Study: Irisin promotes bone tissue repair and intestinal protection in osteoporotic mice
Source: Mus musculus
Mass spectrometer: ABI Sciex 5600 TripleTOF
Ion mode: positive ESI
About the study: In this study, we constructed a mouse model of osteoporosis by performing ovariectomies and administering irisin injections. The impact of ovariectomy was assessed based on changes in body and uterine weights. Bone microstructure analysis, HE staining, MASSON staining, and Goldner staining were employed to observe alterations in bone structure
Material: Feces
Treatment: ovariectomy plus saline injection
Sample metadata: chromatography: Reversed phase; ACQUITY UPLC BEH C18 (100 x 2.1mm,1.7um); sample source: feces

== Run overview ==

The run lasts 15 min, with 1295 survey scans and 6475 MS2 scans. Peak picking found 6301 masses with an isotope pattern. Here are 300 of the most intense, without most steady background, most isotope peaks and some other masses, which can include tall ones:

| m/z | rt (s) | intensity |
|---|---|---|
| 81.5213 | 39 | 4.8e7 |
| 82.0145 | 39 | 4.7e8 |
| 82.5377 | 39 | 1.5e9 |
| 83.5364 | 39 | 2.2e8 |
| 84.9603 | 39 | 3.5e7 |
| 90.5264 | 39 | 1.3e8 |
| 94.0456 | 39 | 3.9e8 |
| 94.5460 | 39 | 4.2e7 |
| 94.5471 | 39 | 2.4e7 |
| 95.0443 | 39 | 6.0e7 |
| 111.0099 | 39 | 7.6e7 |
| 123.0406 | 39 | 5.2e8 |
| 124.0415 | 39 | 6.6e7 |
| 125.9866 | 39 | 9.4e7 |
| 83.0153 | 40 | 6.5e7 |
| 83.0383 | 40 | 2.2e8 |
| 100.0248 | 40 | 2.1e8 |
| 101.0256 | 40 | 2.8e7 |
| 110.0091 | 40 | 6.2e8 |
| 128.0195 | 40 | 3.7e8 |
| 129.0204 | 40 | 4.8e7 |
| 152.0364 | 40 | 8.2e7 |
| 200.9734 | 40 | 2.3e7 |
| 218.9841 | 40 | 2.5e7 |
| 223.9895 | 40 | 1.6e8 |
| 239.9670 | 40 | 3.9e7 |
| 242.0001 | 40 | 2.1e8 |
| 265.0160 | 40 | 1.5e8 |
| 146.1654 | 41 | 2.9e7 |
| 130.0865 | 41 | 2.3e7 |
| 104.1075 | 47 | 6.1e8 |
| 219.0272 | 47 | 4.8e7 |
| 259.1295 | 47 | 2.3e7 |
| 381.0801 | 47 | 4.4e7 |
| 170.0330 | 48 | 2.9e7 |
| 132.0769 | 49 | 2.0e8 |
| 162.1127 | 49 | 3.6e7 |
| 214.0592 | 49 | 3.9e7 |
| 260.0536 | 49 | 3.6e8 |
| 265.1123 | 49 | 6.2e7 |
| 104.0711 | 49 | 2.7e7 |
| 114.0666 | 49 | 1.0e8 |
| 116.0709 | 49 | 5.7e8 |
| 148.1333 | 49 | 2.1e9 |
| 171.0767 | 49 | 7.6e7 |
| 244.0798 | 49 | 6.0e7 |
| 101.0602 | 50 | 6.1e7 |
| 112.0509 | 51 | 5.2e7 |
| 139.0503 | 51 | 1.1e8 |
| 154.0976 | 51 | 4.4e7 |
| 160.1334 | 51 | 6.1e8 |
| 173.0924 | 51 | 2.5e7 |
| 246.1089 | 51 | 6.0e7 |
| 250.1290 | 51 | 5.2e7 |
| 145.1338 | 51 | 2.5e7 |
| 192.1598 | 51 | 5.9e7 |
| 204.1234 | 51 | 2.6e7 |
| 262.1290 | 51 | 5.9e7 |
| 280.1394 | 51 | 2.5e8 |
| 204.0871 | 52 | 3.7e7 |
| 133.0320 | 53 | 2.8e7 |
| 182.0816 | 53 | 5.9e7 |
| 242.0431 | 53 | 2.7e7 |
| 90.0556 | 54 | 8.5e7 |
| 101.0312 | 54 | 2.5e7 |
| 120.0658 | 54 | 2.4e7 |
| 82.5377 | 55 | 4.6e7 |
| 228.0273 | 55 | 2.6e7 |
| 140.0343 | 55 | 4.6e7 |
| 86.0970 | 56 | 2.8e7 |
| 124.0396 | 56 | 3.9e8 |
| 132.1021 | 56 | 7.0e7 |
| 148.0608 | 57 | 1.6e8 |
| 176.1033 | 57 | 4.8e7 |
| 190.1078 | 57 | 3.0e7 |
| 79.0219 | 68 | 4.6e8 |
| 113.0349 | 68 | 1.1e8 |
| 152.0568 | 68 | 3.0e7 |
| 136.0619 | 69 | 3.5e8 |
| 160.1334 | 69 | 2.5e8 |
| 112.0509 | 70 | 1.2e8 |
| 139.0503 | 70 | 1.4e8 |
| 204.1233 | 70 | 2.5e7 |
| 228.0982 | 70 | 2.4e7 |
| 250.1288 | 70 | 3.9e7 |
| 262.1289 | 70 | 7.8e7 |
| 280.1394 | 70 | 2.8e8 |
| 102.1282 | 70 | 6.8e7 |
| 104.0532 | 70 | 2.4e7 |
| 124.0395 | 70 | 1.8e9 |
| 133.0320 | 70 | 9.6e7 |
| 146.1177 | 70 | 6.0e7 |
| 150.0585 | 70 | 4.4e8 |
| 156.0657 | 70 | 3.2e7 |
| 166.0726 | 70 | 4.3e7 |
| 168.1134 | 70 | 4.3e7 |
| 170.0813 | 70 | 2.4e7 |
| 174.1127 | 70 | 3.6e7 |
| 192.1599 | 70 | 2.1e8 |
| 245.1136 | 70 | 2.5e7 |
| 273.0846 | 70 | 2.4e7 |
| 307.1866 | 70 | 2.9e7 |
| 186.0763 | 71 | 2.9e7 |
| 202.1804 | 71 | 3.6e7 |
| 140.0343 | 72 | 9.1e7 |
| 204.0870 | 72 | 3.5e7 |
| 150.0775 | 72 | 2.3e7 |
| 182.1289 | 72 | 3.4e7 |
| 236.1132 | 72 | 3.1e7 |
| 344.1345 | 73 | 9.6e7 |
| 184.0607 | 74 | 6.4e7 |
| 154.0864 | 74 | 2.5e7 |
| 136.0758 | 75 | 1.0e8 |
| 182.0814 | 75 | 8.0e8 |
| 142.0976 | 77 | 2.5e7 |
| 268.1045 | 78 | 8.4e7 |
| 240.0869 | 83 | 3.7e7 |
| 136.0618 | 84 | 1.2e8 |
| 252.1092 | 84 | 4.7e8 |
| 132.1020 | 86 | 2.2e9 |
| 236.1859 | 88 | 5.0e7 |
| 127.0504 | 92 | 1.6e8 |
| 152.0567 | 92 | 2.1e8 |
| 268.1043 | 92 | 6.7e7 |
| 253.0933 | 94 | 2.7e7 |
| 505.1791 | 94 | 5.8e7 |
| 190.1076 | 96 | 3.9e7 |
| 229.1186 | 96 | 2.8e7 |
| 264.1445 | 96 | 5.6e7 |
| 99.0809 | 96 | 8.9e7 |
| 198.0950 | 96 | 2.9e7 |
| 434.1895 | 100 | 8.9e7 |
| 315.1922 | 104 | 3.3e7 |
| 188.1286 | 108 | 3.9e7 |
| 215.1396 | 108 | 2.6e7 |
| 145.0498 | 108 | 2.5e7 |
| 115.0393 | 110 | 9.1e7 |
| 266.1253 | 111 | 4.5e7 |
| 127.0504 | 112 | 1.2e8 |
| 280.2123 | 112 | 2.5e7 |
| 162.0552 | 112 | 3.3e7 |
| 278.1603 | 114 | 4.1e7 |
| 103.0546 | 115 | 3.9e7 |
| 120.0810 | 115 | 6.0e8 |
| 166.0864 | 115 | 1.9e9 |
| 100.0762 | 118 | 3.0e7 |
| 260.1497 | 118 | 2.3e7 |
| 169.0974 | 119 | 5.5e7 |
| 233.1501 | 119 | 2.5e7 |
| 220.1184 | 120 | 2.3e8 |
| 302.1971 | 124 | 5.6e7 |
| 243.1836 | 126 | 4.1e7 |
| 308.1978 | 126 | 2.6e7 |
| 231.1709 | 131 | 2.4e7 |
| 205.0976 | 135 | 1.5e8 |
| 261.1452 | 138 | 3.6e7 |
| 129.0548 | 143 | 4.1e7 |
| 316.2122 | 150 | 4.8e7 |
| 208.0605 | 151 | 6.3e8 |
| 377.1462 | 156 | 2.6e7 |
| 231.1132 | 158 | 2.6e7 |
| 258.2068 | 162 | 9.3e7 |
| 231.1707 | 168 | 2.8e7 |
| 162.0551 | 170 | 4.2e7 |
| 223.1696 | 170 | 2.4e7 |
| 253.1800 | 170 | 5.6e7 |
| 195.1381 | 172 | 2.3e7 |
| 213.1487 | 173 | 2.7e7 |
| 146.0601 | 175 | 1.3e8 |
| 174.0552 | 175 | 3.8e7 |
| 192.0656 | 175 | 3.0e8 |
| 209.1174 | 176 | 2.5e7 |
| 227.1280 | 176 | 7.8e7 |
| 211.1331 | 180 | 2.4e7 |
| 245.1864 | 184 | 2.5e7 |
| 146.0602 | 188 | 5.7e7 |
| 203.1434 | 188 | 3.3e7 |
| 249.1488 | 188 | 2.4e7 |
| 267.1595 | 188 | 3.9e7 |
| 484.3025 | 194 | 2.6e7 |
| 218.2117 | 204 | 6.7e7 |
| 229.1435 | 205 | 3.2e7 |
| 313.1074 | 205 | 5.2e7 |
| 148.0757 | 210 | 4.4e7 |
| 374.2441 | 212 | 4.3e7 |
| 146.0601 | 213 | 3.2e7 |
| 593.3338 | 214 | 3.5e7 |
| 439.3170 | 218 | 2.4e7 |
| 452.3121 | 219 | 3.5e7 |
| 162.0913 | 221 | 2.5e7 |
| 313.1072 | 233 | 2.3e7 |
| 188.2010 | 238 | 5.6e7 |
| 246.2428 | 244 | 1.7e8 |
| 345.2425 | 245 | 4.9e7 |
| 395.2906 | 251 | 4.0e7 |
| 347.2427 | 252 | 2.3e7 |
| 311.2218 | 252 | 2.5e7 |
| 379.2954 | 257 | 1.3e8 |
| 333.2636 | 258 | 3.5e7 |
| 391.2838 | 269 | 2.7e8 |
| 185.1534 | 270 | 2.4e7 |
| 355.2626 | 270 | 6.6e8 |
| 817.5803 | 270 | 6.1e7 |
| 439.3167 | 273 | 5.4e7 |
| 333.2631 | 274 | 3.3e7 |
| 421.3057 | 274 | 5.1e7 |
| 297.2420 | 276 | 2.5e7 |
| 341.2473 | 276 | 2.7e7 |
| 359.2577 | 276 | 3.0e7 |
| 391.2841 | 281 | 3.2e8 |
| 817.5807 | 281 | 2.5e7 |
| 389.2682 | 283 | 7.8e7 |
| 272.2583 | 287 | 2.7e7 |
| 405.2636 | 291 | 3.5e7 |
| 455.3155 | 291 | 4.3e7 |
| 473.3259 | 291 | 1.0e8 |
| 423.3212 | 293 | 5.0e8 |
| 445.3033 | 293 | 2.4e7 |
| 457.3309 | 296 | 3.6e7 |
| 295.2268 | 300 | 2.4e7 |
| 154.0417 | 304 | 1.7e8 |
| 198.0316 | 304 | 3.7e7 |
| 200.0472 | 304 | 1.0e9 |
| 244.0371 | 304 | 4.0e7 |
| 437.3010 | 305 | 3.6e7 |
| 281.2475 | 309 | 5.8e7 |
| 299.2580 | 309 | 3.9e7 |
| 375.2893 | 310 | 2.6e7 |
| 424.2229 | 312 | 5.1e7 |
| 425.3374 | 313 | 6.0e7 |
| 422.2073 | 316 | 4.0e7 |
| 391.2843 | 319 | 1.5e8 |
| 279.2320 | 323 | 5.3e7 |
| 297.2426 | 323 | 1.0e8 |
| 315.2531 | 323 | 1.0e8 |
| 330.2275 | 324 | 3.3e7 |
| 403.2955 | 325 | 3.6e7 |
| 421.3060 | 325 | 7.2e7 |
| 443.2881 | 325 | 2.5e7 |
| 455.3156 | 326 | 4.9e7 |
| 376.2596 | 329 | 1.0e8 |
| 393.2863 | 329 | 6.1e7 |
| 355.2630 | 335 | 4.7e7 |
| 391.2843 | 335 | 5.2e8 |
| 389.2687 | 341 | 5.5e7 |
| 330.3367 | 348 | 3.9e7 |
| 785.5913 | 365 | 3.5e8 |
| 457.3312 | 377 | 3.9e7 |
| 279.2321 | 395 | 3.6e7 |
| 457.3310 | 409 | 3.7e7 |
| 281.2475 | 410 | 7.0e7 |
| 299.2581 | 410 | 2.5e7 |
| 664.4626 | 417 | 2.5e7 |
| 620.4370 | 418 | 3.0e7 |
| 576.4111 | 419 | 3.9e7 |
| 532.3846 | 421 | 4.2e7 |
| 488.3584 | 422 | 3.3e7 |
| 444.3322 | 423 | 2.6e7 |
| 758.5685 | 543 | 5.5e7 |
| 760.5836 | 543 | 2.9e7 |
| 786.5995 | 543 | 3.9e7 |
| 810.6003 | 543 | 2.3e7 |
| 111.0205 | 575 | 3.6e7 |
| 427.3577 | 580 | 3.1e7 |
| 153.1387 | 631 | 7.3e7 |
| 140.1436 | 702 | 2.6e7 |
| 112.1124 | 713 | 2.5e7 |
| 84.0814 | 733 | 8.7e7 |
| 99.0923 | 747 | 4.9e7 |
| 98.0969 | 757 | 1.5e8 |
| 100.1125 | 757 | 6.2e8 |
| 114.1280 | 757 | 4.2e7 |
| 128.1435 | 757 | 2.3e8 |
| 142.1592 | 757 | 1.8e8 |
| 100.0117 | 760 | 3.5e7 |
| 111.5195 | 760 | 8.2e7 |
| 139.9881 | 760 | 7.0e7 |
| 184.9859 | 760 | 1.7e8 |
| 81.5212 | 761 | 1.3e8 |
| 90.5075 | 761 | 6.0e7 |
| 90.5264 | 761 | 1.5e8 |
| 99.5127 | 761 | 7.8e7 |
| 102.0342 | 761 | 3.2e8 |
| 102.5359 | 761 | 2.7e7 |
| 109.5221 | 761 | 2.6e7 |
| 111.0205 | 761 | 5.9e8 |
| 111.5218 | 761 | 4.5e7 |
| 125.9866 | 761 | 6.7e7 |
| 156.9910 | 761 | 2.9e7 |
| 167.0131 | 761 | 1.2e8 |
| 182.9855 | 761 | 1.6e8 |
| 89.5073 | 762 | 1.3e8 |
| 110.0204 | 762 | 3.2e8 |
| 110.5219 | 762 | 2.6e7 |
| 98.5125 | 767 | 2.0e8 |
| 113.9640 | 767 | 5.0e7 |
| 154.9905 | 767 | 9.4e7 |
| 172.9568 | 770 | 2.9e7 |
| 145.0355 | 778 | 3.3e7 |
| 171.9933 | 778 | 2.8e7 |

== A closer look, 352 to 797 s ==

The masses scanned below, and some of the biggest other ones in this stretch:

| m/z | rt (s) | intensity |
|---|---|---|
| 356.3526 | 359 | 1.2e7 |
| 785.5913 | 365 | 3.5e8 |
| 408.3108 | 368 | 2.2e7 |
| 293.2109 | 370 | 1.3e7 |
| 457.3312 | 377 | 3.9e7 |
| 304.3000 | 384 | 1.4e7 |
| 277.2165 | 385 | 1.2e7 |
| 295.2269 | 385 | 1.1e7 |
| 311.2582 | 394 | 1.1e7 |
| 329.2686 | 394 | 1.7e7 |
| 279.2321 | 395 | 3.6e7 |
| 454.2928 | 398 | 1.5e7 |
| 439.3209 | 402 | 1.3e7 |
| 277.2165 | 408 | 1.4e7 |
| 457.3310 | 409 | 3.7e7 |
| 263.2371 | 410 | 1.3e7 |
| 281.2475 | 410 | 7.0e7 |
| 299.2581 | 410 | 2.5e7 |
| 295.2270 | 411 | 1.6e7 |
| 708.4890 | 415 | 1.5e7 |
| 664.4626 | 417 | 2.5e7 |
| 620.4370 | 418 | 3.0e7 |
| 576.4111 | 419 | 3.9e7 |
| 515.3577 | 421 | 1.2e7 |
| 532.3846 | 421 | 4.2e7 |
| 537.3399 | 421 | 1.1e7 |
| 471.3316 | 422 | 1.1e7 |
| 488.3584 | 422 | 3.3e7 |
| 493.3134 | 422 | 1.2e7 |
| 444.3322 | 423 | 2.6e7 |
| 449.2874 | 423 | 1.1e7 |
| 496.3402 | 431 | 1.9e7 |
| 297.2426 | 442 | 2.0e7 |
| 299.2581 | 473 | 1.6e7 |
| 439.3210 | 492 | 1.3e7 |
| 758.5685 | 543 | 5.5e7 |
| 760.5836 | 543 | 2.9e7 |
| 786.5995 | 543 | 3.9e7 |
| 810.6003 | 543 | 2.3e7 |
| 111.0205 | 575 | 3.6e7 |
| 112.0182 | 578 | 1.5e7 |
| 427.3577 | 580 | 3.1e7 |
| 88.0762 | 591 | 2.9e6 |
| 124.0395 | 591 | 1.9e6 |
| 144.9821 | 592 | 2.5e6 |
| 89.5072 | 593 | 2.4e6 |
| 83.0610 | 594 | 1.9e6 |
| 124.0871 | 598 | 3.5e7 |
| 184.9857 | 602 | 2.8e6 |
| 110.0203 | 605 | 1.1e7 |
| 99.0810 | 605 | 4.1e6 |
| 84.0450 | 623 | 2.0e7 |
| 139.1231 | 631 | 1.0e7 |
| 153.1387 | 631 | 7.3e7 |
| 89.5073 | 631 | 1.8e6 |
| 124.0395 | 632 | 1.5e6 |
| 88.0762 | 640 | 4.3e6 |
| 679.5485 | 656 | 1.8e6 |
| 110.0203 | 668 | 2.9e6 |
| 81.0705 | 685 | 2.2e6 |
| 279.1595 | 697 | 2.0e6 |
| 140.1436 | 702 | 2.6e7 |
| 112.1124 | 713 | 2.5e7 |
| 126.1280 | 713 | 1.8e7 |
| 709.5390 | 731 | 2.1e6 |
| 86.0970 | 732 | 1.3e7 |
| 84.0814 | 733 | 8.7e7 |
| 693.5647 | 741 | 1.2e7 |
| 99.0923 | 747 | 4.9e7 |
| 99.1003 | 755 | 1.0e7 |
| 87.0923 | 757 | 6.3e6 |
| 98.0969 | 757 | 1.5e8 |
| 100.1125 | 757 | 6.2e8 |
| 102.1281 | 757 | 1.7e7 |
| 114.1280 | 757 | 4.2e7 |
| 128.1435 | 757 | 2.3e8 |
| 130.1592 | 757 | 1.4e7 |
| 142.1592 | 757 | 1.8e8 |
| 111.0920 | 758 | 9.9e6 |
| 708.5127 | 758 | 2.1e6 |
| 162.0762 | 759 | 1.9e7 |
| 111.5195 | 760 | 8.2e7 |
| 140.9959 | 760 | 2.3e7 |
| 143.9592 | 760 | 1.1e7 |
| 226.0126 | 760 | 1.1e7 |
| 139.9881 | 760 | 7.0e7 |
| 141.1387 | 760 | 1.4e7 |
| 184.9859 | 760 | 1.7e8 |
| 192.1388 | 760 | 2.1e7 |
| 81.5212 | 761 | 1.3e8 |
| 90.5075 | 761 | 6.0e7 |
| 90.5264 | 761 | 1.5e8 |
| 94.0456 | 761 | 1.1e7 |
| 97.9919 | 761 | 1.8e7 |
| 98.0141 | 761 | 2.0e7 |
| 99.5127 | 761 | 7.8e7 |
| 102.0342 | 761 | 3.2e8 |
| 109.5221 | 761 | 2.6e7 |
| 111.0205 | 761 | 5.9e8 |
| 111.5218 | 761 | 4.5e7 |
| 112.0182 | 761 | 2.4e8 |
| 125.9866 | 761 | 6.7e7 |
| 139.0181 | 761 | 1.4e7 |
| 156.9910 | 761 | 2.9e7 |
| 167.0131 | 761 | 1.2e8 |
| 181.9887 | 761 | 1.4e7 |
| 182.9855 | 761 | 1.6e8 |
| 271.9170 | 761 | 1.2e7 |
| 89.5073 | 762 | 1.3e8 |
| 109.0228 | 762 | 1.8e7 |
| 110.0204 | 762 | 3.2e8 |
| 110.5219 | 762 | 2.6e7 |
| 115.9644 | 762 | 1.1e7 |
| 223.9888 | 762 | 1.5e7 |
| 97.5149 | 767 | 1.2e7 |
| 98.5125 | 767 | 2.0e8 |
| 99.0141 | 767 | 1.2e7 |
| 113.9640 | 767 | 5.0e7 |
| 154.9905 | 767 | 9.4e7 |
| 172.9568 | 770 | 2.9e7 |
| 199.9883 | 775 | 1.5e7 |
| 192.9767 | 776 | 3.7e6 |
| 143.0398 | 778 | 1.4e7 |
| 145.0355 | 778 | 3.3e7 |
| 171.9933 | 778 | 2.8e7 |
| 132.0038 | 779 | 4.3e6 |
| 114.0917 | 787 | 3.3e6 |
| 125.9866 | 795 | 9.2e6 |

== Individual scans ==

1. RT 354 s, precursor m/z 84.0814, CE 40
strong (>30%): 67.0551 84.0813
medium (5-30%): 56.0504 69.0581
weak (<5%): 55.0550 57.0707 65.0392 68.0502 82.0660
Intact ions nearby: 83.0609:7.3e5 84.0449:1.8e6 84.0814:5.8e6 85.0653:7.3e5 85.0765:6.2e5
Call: Ion C5H10N+, likely [M+H]+ of C5H9N; structure open. (p = 0.83).
Peak assignments:
- 84.0813 C5H10N+ precursor
- 67.0551 C5H7+ loss of NH3
- 57.0707 C4H9+ loss of HCN
- 56.0504 C3H6N+ loss of C2H4

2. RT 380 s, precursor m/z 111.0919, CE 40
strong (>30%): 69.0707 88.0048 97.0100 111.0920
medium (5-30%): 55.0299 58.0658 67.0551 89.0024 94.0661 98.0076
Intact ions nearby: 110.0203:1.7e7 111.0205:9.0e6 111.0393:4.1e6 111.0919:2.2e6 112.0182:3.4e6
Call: Tentative composition C6H11N2+. Some main peaks are unassigned, so the spectrum may be mixed. The spectrum may be mixed.

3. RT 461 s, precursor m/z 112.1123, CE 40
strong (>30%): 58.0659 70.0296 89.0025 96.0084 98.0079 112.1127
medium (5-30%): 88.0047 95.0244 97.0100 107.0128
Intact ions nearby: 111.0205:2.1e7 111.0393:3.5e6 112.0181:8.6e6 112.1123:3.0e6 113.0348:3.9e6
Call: Tentative composition C7H14N+. This scan alone may not settle the call. Some main peaks are unassigned, so the spectrum may be mixed. The spectrum may be mixed.

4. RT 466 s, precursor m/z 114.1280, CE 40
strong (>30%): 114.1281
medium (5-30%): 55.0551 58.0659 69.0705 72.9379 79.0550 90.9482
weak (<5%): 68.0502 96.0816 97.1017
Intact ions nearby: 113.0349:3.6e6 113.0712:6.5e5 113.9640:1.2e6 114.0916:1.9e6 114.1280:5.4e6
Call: Tentative composition C7H16N+. This spectrum alone may not be enough to confirm it. (p = 0.84).
Peak assignments:
- 114.1281 C7H16N+ precursor
- 97.1017 C7H13+ loss of NH3
- 69.0705 C5H9+ loss of C2H7N
- 58.0659 C3H8N+ loss of C4H8
- 55.0551 C4H7+ loss of C3H9N

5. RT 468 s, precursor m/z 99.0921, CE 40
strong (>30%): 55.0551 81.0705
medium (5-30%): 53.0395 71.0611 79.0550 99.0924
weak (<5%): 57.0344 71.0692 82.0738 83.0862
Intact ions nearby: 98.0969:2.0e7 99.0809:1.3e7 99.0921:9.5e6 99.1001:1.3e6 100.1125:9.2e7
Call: By mass alone: 71.0611 C3H7N2+, 55.0551 C4H7+, 53.0395 C4H5+. No formula scored well. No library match. The spectrum may be mixed.

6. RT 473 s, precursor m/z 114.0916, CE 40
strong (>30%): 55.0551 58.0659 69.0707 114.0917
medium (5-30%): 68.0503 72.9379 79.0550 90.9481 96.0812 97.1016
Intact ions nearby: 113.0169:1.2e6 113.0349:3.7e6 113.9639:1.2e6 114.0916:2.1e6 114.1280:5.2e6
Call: Ion C6H12NO+, likely [M+H]+ of C6H11NO; structure open. (p = 0.78) The spectrum may be mixed.
Peak assignments:
- 114.0917 C6H12NO+ precursor
- 96.0812 C6H10N+ loss of H2O
- 79.0550 C6H7+ loss of H2O + NH3
- 69.0707 C5H9+ loss of CH3NO
- 68.0503 C4H6N+ loss of C2H6O
- 58.0659 C3H8N+ loss of C3H4O
- 55.0551 C4H7+ loss of C2H5NO
Ranked candidates for C6H11NO [M+H]+:
- Caprolactam, OC1=NCCCCC1: 35%
- other: 65%

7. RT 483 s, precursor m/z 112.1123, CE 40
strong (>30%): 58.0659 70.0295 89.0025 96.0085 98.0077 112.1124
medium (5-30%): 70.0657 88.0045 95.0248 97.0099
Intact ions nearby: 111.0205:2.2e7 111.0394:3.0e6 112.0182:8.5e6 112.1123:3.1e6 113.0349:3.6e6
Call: Tentative composition C7H14N+. This scan alone may not settle the call. Some main peaks are unassigned, so the spectrum may be mixed. The spectrum may be mixed.

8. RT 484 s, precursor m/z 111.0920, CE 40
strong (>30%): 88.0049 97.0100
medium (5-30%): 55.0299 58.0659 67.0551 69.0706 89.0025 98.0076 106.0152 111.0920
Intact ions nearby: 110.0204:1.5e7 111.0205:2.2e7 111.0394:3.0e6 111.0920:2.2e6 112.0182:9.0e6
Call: Tentative composition C6H11N2+. This spectrum alone may not be enough to confirm it. Some main peaks are unassigned, so the spectrum may be mixed. The spectrum may be mixed.

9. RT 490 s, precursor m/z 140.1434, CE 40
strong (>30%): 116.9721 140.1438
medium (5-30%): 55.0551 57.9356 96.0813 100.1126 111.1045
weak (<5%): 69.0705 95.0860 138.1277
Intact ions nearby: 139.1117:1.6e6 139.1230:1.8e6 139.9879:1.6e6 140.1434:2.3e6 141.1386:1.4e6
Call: Ion C9H18N+, likely [M+H]+ of C9H17N; structure open. (p = 0.75) The spectrum may be mixed.
Peak assignments:
- 140.1438 C9H18N+ precursor
- 100.1126 C6H14N+ loss of C3H4
- 96.0813 C6H10N+ loss of C3H8
- 95.0860 C7H11+ loss of C2H7N
- 69.0705 C5H9+ loss of C4H9N
- 55.0551 C4H7+ loss of C5H11N

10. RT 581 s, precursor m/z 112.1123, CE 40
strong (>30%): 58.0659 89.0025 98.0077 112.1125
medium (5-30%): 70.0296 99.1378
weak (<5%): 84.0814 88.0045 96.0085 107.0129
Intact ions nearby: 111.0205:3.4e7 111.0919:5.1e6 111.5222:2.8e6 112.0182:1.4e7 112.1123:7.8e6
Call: Tentative composition C7H14N+. (p = 0.87) The spectrum may be mixed.
Peak assignments:
- 112.1125 C7H14N+ precursor
- 58.0659 C3H8N+ loss of C4H6
Ranked candidates:
- 1,1-dimethyl-3,6-dihydro-2H-pyridin-1-ium, C[N+]1(C)CC=CCC1 as [M]+: 17%
- 1-ethyl-3,6-dihydro-2H-pyridine, CCN1CC=CCC1 as [M+H]+: 10%
- other: 73%

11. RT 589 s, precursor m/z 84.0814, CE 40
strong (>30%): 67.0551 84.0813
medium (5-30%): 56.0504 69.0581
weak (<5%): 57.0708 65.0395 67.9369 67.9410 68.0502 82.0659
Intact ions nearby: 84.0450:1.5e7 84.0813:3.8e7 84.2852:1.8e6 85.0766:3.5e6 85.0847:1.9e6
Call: Ion C5H10N+, likely [M+H]+ of C5H9N; structure open. (p = 0.82).
Peak assignments:
- 84.0813 C5H10N+ precursor
- 68.0502 C4H6N+ loss of CH4
- 67.0551 C5H7+ loss of NH3
- 57.0708 C4H9+ loss of HCN
- 56.0504 C3H6N+ loss of C2H4

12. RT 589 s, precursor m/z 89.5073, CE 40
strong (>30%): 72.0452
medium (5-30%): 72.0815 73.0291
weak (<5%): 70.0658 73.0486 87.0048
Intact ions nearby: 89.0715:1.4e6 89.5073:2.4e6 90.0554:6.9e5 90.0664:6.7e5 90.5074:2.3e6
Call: No formula scored well. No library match. The spectrum may be mixed.

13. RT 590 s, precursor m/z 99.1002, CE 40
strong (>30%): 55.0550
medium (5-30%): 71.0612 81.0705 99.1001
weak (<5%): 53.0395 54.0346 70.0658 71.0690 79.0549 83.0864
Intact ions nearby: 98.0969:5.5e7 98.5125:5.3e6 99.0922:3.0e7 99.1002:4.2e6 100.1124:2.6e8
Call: No formula scored well. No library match. The spectrum may be mixed.

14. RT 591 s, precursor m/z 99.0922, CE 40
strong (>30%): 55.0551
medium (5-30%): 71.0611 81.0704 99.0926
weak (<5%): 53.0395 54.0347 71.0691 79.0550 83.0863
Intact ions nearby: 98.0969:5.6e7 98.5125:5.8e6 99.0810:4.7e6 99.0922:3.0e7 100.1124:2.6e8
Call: Tentative composition C5H11N2+. (p = 0.66).
Peak assignments:
- 99.0926 C5H11N2+ precursor
- 71.0611 C3H7N2+ loss of C2H4
- 55.0551 C4H7+ loss of CH4N2

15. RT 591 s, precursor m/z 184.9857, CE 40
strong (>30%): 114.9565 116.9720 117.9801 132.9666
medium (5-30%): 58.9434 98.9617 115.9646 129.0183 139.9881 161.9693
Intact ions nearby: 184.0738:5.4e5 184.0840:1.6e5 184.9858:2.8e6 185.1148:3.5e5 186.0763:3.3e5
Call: Reads as inorganic or metal-containing ion. (p = 0.80)

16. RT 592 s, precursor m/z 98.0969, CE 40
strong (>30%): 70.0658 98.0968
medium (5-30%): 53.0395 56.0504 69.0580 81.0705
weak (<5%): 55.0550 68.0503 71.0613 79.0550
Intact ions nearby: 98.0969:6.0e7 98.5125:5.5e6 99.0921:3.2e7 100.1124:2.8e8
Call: Ion C6H12N+, likely [M+H]+ of C6H11N; structure open. (p = 0.74).
Peak assignments:
- 98.0968 C6H12N+ precursor
- 81.0705 C6H9+ loss of NH3
- 70.0658 C4H8N+ loss of C2H4
- 68.0503 C4H6N+ loss of C2H6
- 56.0504 C3H6N+ loss of C3H6
- 55.0550 C4H7+ loss of C2H5N
- 53.0395 C4H5+ loss of C2H7N

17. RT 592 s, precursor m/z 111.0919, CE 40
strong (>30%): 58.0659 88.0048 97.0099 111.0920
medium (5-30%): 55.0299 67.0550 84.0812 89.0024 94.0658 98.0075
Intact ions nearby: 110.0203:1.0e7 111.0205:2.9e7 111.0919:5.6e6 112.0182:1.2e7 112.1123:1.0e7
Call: Tentative composition C6H11N2+. Some main peaks are unassigned, so the spectrum may be mixed. The spectrum may be mixed.

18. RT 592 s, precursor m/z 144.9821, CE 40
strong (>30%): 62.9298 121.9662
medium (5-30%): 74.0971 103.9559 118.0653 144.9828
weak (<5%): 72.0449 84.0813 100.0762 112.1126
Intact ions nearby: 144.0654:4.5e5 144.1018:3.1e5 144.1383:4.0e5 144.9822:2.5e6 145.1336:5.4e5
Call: No formula scored well. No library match.

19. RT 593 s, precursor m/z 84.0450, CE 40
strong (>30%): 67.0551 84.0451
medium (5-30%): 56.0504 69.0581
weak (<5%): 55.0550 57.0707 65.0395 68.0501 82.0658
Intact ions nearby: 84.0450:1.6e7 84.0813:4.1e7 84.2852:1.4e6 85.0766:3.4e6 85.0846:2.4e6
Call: Mass differences fit CO to 56.0504. By mass alone: 56.0504 C3H6N+. No formula scored well. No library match. The spectrum may be mixed.

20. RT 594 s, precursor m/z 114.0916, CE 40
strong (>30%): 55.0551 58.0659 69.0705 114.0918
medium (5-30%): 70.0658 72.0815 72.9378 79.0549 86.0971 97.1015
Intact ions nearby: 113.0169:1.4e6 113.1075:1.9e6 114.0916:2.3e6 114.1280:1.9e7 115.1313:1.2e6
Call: Likely Caprolactam, OC1=NCCCCC1 (C6H11NO, [M+H]+). (p = 0.77) The spectrum may be mixed.
Peak assignments:
- 114.0918 C6H12NO+ precursor
- 86.0971 C5H12N+ loss of CO
- 79.0549 C6H7+ loss of H2O + NH3
- 72.0815 C4H10N+ loss of C2H2O
- 70.0658 C4H8N+ loss of C2H4O
- 69.0705 C5H9+ loss of CH3NO
- 58.0659 C3H8N+ loss of C3H4O
- 55.0551 C4H7+ loss of C2H5NO
Ranked candidates for C6H11NO [M+H]+:
- Caprolactam, OC1=NCCCCC1: 77%
- other: 23%

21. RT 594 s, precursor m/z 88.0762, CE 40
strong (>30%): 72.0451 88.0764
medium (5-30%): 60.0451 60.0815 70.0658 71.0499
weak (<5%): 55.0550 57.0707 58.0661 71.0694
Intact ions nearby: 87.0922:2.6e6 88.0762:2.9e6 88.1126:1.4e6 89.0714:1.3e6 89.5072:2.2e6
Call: Ion C4H10NO+, likely [M+H]+ of C4H9NO; structure open. (p = 0.87) The spectrum may be mixed.
Peak assignments:
- 88.0764 C4H10NO+ precursor
- 72.0451 C3H6NO+ loss of CH4
- 71.0499 C4H7O+ loss of NH3
- 70.0658 C4H8N+ loss of H2O
- 60.0815 C3H10N+ loss of CO
- 60.0451 C2H6NO+ loss of C2H4
- 58.0661 C3H8N+ loss of CH2O
Ranked candidates for C4H9NO [M+H]+:
- Dimethylacetamide, CC(=O)N(C)C: 32%
- Isobutyramide, CC(C)C(N)=O: 13%
- Butyramide, CCCC(N)=O: 7%
- 2-methylazetidin-2-ol, CC1(O)CCN1: 6%
- 2-amino-2-methylcyclopropan-1-ol, CC1(N)CC1O: 4%
- other: 38%

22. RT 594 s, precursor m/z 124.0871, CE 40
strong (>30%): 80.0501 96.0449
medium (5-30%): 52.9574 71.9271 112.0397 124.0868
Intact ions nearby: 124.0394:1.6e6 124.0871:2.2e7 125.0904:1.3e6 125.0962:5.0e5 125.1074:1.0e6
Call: Ion C6H10N3+, likely [M+H]+ of C6H9N3; structure open. This spectrum alone may not be enough to confirm it. (p = 0.70).
Peak assignments:
- 124.0868 C6H10N3+ precursor
- 80.0501 C5H6N+ loss of CH4N2
Ranked candidates for C6H9N3 [M+H]+:
- benzene-1,3,5-triamine, Nc1cc(N)cc(N)c1: 9%
- 2,5-dimethylpyrimidin-4-amine, Cc1ncc(C)c(N)n1: 4%
- 2-amino-4,6-dimethylpyrimidine, Cc1cc(C)nc(N)n1: 3%
- other: 84%

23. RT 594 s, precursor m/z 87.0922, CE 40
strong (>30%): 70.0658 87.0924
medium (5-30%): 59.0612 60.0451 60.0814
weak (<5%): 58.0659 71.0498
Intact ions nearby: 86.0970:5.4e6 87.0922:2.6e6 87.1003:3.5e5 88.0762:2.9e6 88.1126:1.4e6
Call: Mass differences fit NH3 to 70.0658, C2H4 to 59.0612. Tentative formulas, best first: C4H11N2+, score 0.86. Top candidate: [M+H]+ of C4H10N2. Assuming C4H11N2+: assigned ions: 70.0658 C4H8N+, 60.0814 C3H10N+, 59.0612 C2H7N2+. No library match. The spectrum may be mixed.

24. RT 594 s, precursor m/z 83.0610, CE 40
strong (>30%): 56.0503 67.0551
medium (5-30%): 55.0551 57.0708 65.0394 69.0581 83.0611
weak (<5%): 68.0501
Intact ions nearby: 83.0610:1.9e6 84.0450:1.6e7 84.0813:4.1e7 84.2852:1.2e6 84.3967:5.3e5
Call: Mass differences fit HCN to 56.0503. By mass alone: 56.0503 C3H6N+, 55.0551 C4H7+. No formula scored well. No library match.

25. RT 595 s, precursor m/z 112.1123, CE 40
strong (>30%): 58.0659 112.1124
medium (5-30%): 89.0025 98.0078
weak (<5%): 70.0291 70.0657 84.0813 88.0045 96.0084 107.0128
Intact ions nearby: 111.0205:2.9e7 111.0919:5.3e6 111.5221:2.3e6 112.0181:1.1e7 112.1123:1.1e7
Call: Tentative composition C7H14N+. (p = 0.87) The spectrum may be mixed.
Peak assignments:
- 112.1124 C7H14N+ precursor
- 58.0659 C3H8N+ loss of C4H6
Ranked candidates:
- 1,1-dimethyl-3,6-dihydro-2H-pyridin-1-ium, C[N+]1(C)CC=CCC1 as [M]+: 17%
- 1-ethyl-3,6-dihydro-2H-pyridine, CCN1CC=CCC1 as [M+H]+: 10%
- other: 73%

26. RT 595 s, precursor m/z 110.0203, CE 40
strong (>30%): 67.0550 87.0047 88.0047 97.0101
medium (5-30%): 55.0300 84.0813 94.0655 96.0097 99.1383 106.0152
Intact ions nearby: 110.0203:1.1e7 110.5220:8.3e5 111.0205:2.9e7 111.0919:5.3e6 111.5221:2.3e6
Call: No formula scored well. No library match.

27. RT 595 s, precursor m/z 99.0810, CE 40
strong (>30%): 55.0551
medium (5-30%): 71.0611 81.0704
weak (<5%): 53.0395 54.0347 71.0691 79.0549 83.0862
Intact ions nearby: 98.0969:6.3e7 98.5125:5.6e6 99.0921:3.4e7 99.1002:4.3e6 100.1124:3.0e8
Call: Ion C6H11O+, likely [M+H]+ of C6H10O; structure open. (p = 0.73) The spectrum may be mixed.
Peak assignments:
- 81.0704 C6H9+ loss of H2O
- 55.0551 C4H7+ loss of C2H4O
Ranked candidates for C6H10O [M+H]+:
- Mesityl oxide, CC(=O)C=C(C)C: 41%
- 2-Methyl-2-pentenal, CCC=C(C)C=O: 5%
- 4-Methyl-2-pentenal, CC(C)C=CC=O: 3%
- other: 51%

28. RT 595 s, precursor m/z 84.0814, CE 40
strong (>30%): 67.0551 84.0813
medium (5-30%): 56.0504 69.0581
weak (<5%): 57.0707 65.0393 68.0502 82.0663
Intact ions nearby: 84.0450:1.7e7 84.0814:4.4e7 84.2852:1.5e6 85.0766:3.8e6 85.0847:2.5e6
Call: Ion C5H10N+, likely [M+H]+ of C5H9N; structure open. (p = 0.83).
Peak assignments:
- 84.0813 C5H10N+ precursor
- 67.0551 C5H7+ loss of NH3
- 57.0707 C4H9+ loss of HCN
- 56.0504 C3H6N+ loss of C2H4

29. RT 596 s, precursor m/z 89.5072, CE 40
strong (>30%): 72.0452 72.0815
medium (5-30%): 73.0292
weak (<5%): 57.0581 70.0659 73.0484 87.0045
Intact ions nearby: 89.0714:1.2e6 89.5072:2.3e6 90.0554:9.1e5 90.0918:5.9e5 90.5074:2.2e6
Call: No formula scored well. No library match. The spectrum may be mixed.

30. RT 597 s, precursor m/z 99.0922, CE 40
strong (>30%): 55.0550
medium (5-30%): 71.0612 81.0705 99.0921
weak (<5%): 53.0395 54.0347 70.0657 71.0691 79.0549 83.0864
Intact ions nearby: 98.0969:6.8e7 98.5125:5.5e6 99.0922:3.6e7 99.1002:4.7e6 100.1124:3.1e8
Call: Tentative composition C5H11N2+. (p = 0.66).
Peak assignments:
- 99.0921 C5H11N2+ precursor
- 71.0612 C3H7N2+ loss of C2H4
- 55.0550 C4H7+ loss of CH4N2
- 53.0395 C4H5+ loss of CH6N2

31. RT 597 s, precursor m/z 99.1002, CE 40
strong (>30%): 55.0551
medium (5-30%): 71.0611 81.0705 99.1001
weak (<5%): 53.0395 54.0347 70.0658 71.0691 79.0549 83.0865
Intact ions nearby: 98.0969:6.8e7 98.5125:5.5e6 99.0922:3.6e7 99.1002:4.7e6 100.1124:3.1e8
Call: No formula scored well. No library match. The spectrum may be mixed.

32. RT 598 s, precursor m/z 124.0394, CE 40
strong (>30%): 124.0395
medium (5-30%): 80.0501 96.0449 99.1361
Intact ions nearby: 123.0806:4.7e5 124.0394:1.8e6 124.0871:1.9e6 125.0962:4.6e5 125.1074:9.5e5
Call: Ion C6H6NO2+, likely [M+H]+ of C6H5NO2; structure open. (p = 0.80) The spectrum may be mixed.
Peak assignments:
- 124.0395 C6H6NO2+ precursor
- 96.0449 C5H6NO+ loss of CO
- 80.0501 C5H6N+ loss of CO2
Ranked candidates for C6H5NO2 [M+H]+:
- nicotinic acid, O=C(O)c1cccnc1: 44%
- Isonicotinic acid, O=C(O)c1ccncc1: 23%
- other: 33%

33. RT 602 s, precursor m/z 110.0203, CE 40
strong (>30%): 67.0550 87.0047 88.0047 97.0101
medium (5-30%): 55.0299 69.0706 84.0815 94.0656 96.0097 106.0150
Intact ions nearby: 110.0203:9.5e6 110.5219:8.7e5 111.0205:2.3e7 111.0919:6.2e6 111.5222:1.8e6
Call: No formula scored well. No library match.

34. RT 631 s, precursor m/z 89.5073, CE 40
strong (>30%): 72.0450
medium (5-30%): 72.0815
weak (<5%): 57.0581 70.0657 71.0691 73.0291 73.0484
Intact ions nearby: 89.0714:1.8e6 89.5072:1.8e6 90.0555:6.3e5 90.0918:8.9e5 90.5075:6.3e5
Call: No formula scored well. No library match. The spectrum may be mixed.

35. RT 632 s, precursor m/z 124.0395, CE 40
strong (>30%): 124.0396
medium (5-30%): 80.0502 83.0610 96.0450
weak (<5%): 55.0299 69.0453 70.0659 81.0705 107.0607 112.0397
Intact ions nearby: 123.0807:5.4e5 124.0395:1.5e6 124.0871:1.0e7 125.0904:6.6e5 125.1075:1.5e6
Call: [M+H]+ of C6H5NO2; best candidate, uncertain: nicotinic acid, O=C(O)c1cccnc1. This spectrum alone may not be enough to confirm it. (p = 0.56) The spectrum may be mixed.
Peak assignments:
- 124.0396 C6H6NO2+ precursor
- 96.0450 C5H6NO+ loss of CO
- 80.0502 C5H6N+ loss of CO2
Ranked candidates for C6H5NO2 [M+H]+:
- nicotinic acid, O=C(O)c1cccnc1: 56%
- Isonicotinic acid, O=C(O)c1ccncc1: 4%
- other: 40%

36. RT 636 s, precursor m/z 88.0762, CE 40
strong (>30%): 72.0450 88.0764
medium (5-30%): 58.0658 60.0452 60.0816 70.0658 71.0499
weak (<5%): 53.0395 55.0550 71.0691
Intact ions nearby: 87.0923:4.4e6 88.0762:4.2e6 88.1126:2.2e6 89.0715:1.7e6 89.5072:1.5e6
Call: Ion C4H10NO+, likely [M+H]+ of C4H9NO; structure open. (p = 0.87).
Peak assignments:
- 88.0764 C4H10NO+ precursor
- 72.0450 C3H6NO+ loss of CH4
- 71.0499 C4H7O+ loss of NH3
- 70.0658 C4H8N+ loss of H2O
- 60.0816 C3H10N+ loss of CO
- 60.0452 C2H6NO+ loss of C2H4
- 58.0658 C3H8N+ loss of CH2O
- 53.0395 C4H5+ loss of H2O + NH3
Ranked candidates for C4H9NO [M+H]+:
- Dimethylacetamide, CC(=O)N(C)C: 32%
- Isobutyramide, CC(C)C(N)=O: 13%
- Butyramide, CCCC(N)=O: 7%
- 2-methylazetidin-2-ol, CC1(O)CCN1: 6%
- 2-amino-2-methylcyclopropan-1-ol, CC1(N)CC1O: 4%
- other: 38%

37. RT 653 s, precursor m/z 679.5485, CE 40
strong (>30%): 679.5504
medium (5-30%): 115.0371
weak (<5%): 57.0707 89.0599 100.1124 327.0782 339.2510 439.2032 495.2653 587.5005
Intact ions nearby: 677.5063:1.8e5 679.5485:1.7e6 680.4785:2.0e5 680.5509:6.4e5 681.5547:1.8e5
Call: By mass alone: 100.1124 C6H14N+, 89.0599 C4H9O2+, 57.0707 C4H9+. No formula scored well. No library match.

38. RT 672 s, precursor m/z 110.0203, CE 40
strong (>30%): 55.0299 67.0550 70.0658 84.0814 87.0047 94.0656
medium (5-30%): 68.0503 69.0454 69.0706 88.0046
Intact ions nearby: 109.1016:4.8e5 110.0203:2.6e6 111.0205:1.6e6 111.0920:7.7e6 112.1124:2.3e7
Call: No formula scored well. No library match.

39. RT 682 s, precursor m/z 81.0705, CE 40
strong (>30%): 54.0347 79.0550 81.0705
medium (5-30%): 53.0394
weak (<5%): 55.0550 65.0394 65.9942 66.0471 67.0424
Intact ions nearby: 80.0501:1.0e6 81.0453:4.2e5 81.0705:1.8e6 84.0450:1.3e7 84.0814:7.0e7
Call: Mass differences fit C2H4 to 53.0394. By mass alone: 79.0550 C6H7+, 65.0394 C5H5+, 53.0394 C4H5+. No formula scored well. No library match.

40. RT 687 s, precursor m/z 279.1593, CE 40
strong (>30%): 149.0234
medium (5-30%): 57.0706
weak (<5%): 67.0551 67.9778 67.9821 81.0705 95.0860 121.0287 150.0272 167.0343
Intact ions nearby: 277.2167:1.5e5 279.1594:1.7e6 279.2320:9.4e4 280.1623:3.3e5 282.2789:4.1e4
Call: Tentatively Dibutyl phthalate, CCCCOC(=O)c1ccccc1C(=O)OCCCC or a related isomer (C16H22O4, [M+H]+). (p = 0.67). Class: Benzene and substituted derivatives.
Peak assignments:
- 149.0234 C8H5O3+ loss of C8H18O
- 57.0706 C4H9+

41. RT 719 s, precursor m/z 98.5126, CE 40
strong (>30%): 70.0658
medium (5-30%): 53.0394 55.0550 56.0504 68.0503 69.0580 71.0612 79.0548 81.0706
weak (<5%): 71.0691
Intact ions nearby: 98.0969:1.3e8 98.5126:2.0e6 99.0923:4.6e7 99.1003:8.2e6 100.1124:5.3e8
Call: No formula scored well. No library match. The spectrum may be mixed.

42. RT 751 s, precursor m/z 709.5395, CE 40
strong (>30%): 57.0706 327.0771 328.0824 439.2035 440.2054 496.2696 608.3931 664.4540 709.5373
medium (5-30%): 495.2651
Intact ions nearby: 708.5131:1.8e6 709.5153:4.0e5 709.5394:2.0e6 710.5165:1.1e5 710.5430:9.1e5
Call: Tentative composition C40H78KO7+. This ion alone may not settle the call. Some main peaks are unassigned, so the spectrum may be mixed.

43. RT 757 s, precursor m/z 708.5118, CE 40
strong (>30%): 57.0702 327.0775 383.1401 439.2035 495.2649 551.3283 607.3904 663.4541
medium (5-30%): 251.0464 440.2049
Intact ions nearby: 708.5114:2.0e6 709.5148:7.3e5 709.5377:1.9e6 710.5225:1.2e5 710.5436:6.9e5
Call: Mass differences fit C2H7N to 663.4541. By mass alone: 57.0702 C4H9+. No formula scored well. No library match.

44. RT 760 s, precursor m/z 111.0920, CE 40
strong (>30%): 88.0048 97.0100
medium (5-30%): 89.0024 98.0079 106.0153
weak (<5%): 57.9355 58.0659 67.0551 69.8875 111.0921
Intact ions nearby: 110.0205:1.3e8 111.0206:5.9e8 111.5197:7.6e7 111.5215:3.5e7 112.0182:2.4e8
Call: Ion formula C6H11N2+; adduct and structure open. This scan alone may not settle the call. Some main peaks are unassigned, so the spectrum may be mixed. The spectrum may be mixed.

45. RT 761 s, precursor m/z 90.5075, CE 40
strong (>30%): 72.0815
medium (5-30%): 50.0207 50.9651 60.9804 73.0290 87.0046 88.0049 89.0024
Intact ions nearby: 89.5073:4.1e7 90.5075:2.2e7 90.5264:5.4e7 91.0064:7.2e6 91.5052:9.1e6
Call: No formula scored well. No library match. The spectrum may be mixed.

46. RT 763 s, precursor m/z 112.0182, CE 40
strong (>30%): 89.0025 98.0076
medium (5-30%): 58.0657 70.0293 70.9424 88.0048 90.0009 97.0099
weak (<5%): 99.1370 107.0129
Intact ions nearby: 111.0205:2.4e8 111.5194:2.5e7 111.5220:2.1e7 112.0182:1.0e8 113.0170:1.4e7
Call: No formula scored well. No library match.

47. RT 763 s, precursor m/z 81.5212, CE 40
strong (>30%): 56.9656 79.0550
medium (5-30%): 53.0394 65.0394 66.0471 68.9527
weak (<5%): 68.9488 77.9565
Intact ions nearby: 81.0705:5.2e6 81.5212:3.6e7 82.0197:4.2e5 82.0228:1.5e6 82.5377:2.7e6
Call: No formula scored well. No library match.

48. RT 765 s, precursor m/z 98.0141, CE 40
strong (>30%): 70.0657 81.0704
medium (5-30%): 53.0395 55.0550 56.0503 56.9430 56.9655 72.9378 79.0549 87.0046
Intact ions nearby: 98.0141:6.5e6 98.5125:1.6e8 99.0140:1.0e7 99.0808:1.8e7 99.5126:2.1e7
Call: No formula scored well. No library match. The spectrum may be mixed.

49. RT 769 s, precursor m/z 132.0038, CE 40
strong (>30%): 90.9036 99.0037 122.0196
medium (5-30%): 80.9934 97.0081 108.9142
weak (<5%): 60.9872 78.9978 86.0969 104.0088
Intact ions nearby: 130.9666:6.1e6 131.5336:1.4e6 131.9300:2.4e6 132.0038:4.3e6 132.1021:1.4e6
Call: Reads as magnesium adduct ion (MgC4H5O2Na+). (p = 0.51) The spectrum may be mixed.

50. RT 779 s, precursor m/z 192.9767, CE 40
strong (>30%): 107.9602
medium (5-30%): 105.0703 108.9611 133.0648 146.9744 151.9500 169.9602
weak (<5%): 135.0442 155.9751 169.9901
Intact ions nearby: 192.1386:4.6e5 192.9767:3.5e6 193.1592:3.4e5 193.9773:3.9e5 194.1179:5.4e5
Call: Reads as inorganic or metal-containing ion. (p = 0.80)

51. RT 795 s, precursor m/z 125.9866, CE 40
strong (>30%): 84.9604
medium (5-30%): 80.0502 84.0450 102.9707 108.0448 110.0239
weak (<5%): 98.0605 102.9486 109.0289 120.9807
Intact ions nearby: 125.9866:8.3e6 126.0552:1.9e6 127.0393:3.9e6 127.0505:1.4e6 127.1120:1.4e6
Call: Reads as calcium adduct ion (CaC3H4NO2+). (p = 0.65)

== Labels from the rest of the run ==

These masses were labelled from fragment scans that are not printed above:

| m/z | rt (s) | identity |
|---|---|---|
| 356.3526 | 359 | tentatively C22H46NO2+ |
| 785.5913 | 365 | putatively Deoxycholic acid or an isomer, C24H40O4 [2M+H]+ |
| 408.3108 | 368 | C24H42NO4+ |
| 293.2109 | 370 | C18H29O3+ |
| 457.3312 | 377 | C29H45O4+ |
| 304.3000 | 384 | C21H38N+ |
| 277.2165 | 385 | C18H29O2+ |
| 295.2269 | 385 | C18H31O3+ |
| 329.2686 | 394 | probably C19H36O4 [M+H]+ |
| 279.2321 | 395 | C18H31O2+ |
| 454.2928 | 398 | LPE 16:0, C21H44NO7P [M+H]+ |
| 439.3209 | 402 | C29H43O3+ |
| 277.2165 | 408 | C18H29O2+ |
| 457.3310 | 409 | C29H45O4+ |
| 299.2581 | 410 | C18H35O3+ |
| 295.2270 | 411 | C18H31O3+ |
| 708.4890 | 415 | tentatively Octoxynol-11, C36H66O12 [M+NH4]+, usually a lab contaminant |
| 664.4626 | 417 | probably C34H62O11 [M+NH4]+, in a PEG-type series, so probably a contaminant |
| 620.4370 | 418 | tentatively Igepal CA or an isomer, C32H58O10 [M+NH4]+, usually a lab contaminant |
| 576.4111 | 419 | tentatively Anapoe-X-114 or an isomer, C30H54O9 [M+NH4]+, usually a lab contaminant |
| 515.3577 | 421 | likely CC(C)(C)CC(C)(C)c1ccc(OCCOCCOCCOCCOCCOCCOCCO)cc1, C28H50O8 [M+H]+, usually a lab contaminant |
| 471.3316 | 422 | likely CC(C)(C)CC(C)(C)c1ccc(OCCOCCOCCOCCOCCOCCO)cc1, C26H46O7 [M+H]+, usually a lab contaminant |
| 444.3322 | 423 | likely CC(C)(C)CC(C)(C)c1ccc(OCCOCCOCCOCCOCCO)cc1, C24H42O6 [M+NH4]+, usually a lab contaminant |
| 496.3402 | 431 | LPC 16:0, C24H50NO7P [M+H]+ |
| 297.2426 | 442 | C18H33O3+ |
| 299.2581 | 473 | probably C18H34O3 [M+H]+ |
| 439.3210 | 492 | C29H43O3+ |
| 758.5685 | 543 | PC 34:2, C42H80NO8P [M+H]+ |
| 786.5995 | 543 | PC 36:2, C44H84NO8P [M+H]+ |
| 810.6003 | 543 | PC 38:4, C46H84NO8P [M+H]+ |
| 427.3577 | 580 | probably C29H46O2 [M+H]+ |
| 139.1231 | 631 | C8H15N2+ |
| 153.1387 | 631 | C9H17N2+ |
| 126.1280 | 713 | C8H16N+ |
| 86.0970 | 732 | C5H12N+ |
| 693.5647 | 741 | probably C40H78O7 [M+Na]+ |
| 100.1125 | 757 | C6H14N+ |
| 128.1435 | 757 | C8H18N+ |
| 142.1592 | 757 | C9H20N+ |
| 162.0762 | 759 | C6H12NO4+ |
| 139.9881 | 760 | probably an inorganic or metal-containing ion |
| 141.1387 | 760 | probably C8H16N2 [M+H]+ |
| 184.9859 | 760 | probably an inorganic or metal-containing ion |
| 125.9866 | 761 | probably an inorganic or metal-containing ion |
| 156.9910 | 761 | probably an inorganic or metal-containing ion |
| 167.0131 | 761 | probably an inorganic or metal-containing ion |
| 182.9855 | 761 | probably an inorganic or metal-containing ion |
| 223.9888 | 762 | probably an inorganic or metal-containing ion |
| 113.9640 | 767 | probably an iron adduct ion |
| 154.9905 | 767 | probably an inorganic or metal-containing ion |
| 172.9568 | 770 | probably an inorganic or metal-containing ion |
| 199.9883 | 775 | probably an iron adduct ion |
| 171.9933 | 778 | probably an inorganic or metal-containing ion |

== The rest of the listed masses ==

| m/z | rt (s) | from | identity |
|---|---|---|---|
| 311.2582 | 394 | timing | probably [M+H-H2O]+ of the molecule that gives 329.2686 (C19H36O4) |
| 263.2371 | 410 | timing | probably [M+H-2H2O]+ of the molecule that gives 299.2581 (C18H34O3) |
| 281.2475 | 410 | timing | probably [M+H-H2O]+ of the molecule that gives 299.2581 (C18H34O3) |
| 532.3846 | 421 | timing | probably [M+NH4]+ of the molecule that gives 515.3577 (C28H50O8), usually a lab contaminant |
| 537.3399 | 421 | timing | probably [M+Na]+ of the molecule that gives 515.3577 (C28H50O8), usually a lab contaminant |
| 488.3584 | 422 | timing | probably [M+NH4]+ of the molecule that gives 471.3316 (C26H46O7), usually a lab contaminant |
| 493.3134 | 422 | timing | probably [M+Na]+ of the molecule that gives 471.3316 (C26H46O7), usually a lab contaminant |
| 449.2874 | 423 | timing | probably [M+Na]+ of the molecule that gives 444.3322 (likely CC(C)(C)CC(C)(C)c1ccc(OCCOCCOCCOCCOCCO)cc1), usually a lab contaminant |
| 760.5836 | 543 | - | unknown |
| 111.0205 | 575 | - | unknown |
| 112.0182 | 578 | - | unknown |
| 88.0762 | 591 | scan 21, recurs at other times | probably C4H9NO [M+H]+ (the spectrum may be mixed) (perhaps background, or a peak's tail) |
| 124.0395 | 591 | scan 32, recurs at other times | probably C6H5NO2 [M+H]+ (the spectrum may be mixed) (perhaps background, or a peak's tail) |
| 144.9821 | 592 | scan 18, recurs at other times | unknown (perhaps background, or a peak's tail) |
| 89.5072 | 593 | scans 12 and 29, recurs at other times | unknown (perhaps background, or a peak's tail) |
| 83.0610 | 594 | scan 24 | unknown |
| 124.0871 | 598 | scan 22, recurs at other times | probably C6H9N3 [M+H]+ (perhaps background, or a peak's tail) |
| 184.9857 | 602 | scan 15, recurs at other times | probably an inorganic or metal-containing ion (perhaps background, or a peak's tail) |
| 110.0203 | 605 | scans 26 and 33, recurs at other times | unknown (perhaps background, or a peak's tail) |
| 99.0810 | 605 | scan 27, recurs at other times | probably C6H10O [M+H]+ (the spectrum may be mixed) (perhaps background, or a peak's tail) |
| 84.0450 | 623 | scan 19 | unknown |
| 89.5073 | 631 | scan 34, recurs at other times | unknown (perhaps background, or a peak's tail) |
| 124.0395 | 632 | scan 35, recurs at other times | tentatively nicotinic acid, C6H5NO2 [M+H]+ (the spectrum may be mixed) (perhaps background, or a peak's tail) |
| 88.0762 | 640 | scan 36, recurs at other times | probably C4H9NO [M+H]+ (perhaps background, or a peak's tail) |
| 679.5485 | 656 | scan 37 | unknown |
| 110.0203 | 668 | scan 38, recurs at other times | unknown (perhaps background, or a peak's tail) |
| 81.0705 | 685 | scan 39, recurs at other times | unknown (perhaps background, or a peak's tail) |
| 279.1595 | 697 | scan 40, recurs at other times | tentatively Dibutyl phthalate or an isomer, C16H22O4 [M+H]+, usually a lab contaminant (perhaps background, or a peak's tail) |
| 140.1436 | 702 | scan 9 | probably C9H17N [M+H]+ (the spectrum may be mixed) |
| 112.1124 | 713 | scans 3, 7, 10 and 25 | tentatively C7H14N+ (the spectrum may be mixed) |
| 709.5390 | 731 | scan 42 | tentatively C40H78KO7+ (the spectrum may be mixed) |
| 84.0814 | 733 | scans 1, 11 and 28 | probably C5H9N [M+H]+ |
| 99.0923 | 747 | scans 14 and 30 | tentatively C5H11N2+ |
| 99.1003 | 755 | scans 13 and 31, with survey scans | probably an isotope peak of 98.0969 |
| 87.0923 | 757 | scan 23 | unknown |
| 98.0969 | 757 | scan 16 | probably C6H11N [M+H]+ |
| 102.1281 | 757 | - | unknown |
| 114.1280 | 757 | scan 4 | tentatively C7H16N+ |
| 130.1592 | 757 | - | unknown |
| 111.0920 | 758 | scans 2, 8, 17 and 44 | tentatively C6H11N2+ (the spectrum may be mixed) |
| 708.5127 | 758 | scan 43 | unknown |
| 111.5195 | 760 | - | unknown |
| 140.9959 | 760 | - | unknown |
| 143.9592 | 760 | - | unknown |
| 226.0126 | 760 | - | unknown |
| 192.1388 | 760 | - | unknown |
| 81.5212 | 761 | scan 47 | unknown |
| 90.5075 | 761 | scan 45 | unknown |
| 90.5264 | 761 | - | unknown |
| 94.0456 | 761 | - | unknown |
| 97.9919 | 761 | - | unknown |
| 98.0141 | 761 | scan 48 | unknown |
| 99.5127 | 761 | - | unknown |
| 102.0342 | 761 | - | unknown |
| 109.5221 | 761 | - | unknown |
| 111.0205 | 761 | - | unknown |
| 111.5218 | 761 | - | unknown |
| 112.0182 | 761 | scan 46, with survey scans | probably an isotope peak of 110.0204 |
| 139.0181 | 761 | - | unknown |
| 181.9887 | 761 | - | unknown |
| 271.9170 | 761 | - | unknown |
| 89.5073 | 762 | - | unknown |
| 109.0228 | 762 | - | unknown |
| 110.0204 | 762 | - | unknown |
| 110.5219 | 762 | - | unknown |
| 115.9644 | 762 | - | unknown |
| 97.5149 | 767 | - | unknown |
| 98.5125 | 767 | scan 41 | unknown |
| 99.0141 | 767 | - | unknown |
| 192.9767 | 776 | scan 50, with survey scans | probably an isotope peak of 190.9798 |
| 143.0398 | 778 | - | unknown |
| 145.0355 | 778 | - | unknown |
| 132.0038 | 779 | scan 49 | probably a magnesium adduct ion |
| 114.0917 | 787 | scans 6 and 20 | likely Caprolactam, C6H11NO [M+H]+ (the spectrum may be mixed), usually a lab contaminant |
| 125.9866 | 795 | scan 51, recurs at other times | probably a calcium adduct ion (perhaps background, or a peak's tail) |

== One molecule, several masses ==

- At 394 s, 2 masses probably come from one molecule, C19H36O4: 329.2686 [M+H]+ and 311.2582 [M+H-H2O]+.
- At 410 s, 3 masses probably come from one molecule, C18H34O3: 299.2581 [M+H]+, 281.2475 [M+H-H2O]+ and 263.2371 [M+H-2H2O]+.
- At 421 s, 3 masses probably come from one molecule, likely CC(C)(C)CC(C)(C)c1ccc(OCCOCCOCCOCCOCCOCCOCCO)cc1 (C28H50O8), usually a lab contaminant: 515.3577 [M+H]+, 537.3399 [M+Na]+ and 532.3846 [M+NH4]+.
- At 422 s, 3 masses probably come from one molecule, likely CC(C)(C)CC(C)(C)c1ccc(OCCOCCOCCOCCOCCOCCO)cc1 (C26H46O7), usually a lab contaminant: 471.3316 [M+H]+, 493.3134 [M+Na]+ and 488.3584 [M+NH4]+.
- At 423 s, 2 masses probably come from one molecule, likely CC(C)(C)CC(C)(C)c1ccc(OCCOCCOCCOCCOCCO)cc1 (C24H42O6), usually a lab contaminant: 444.3322 [M+NH4]+ and 449.2874 [M+Na]+.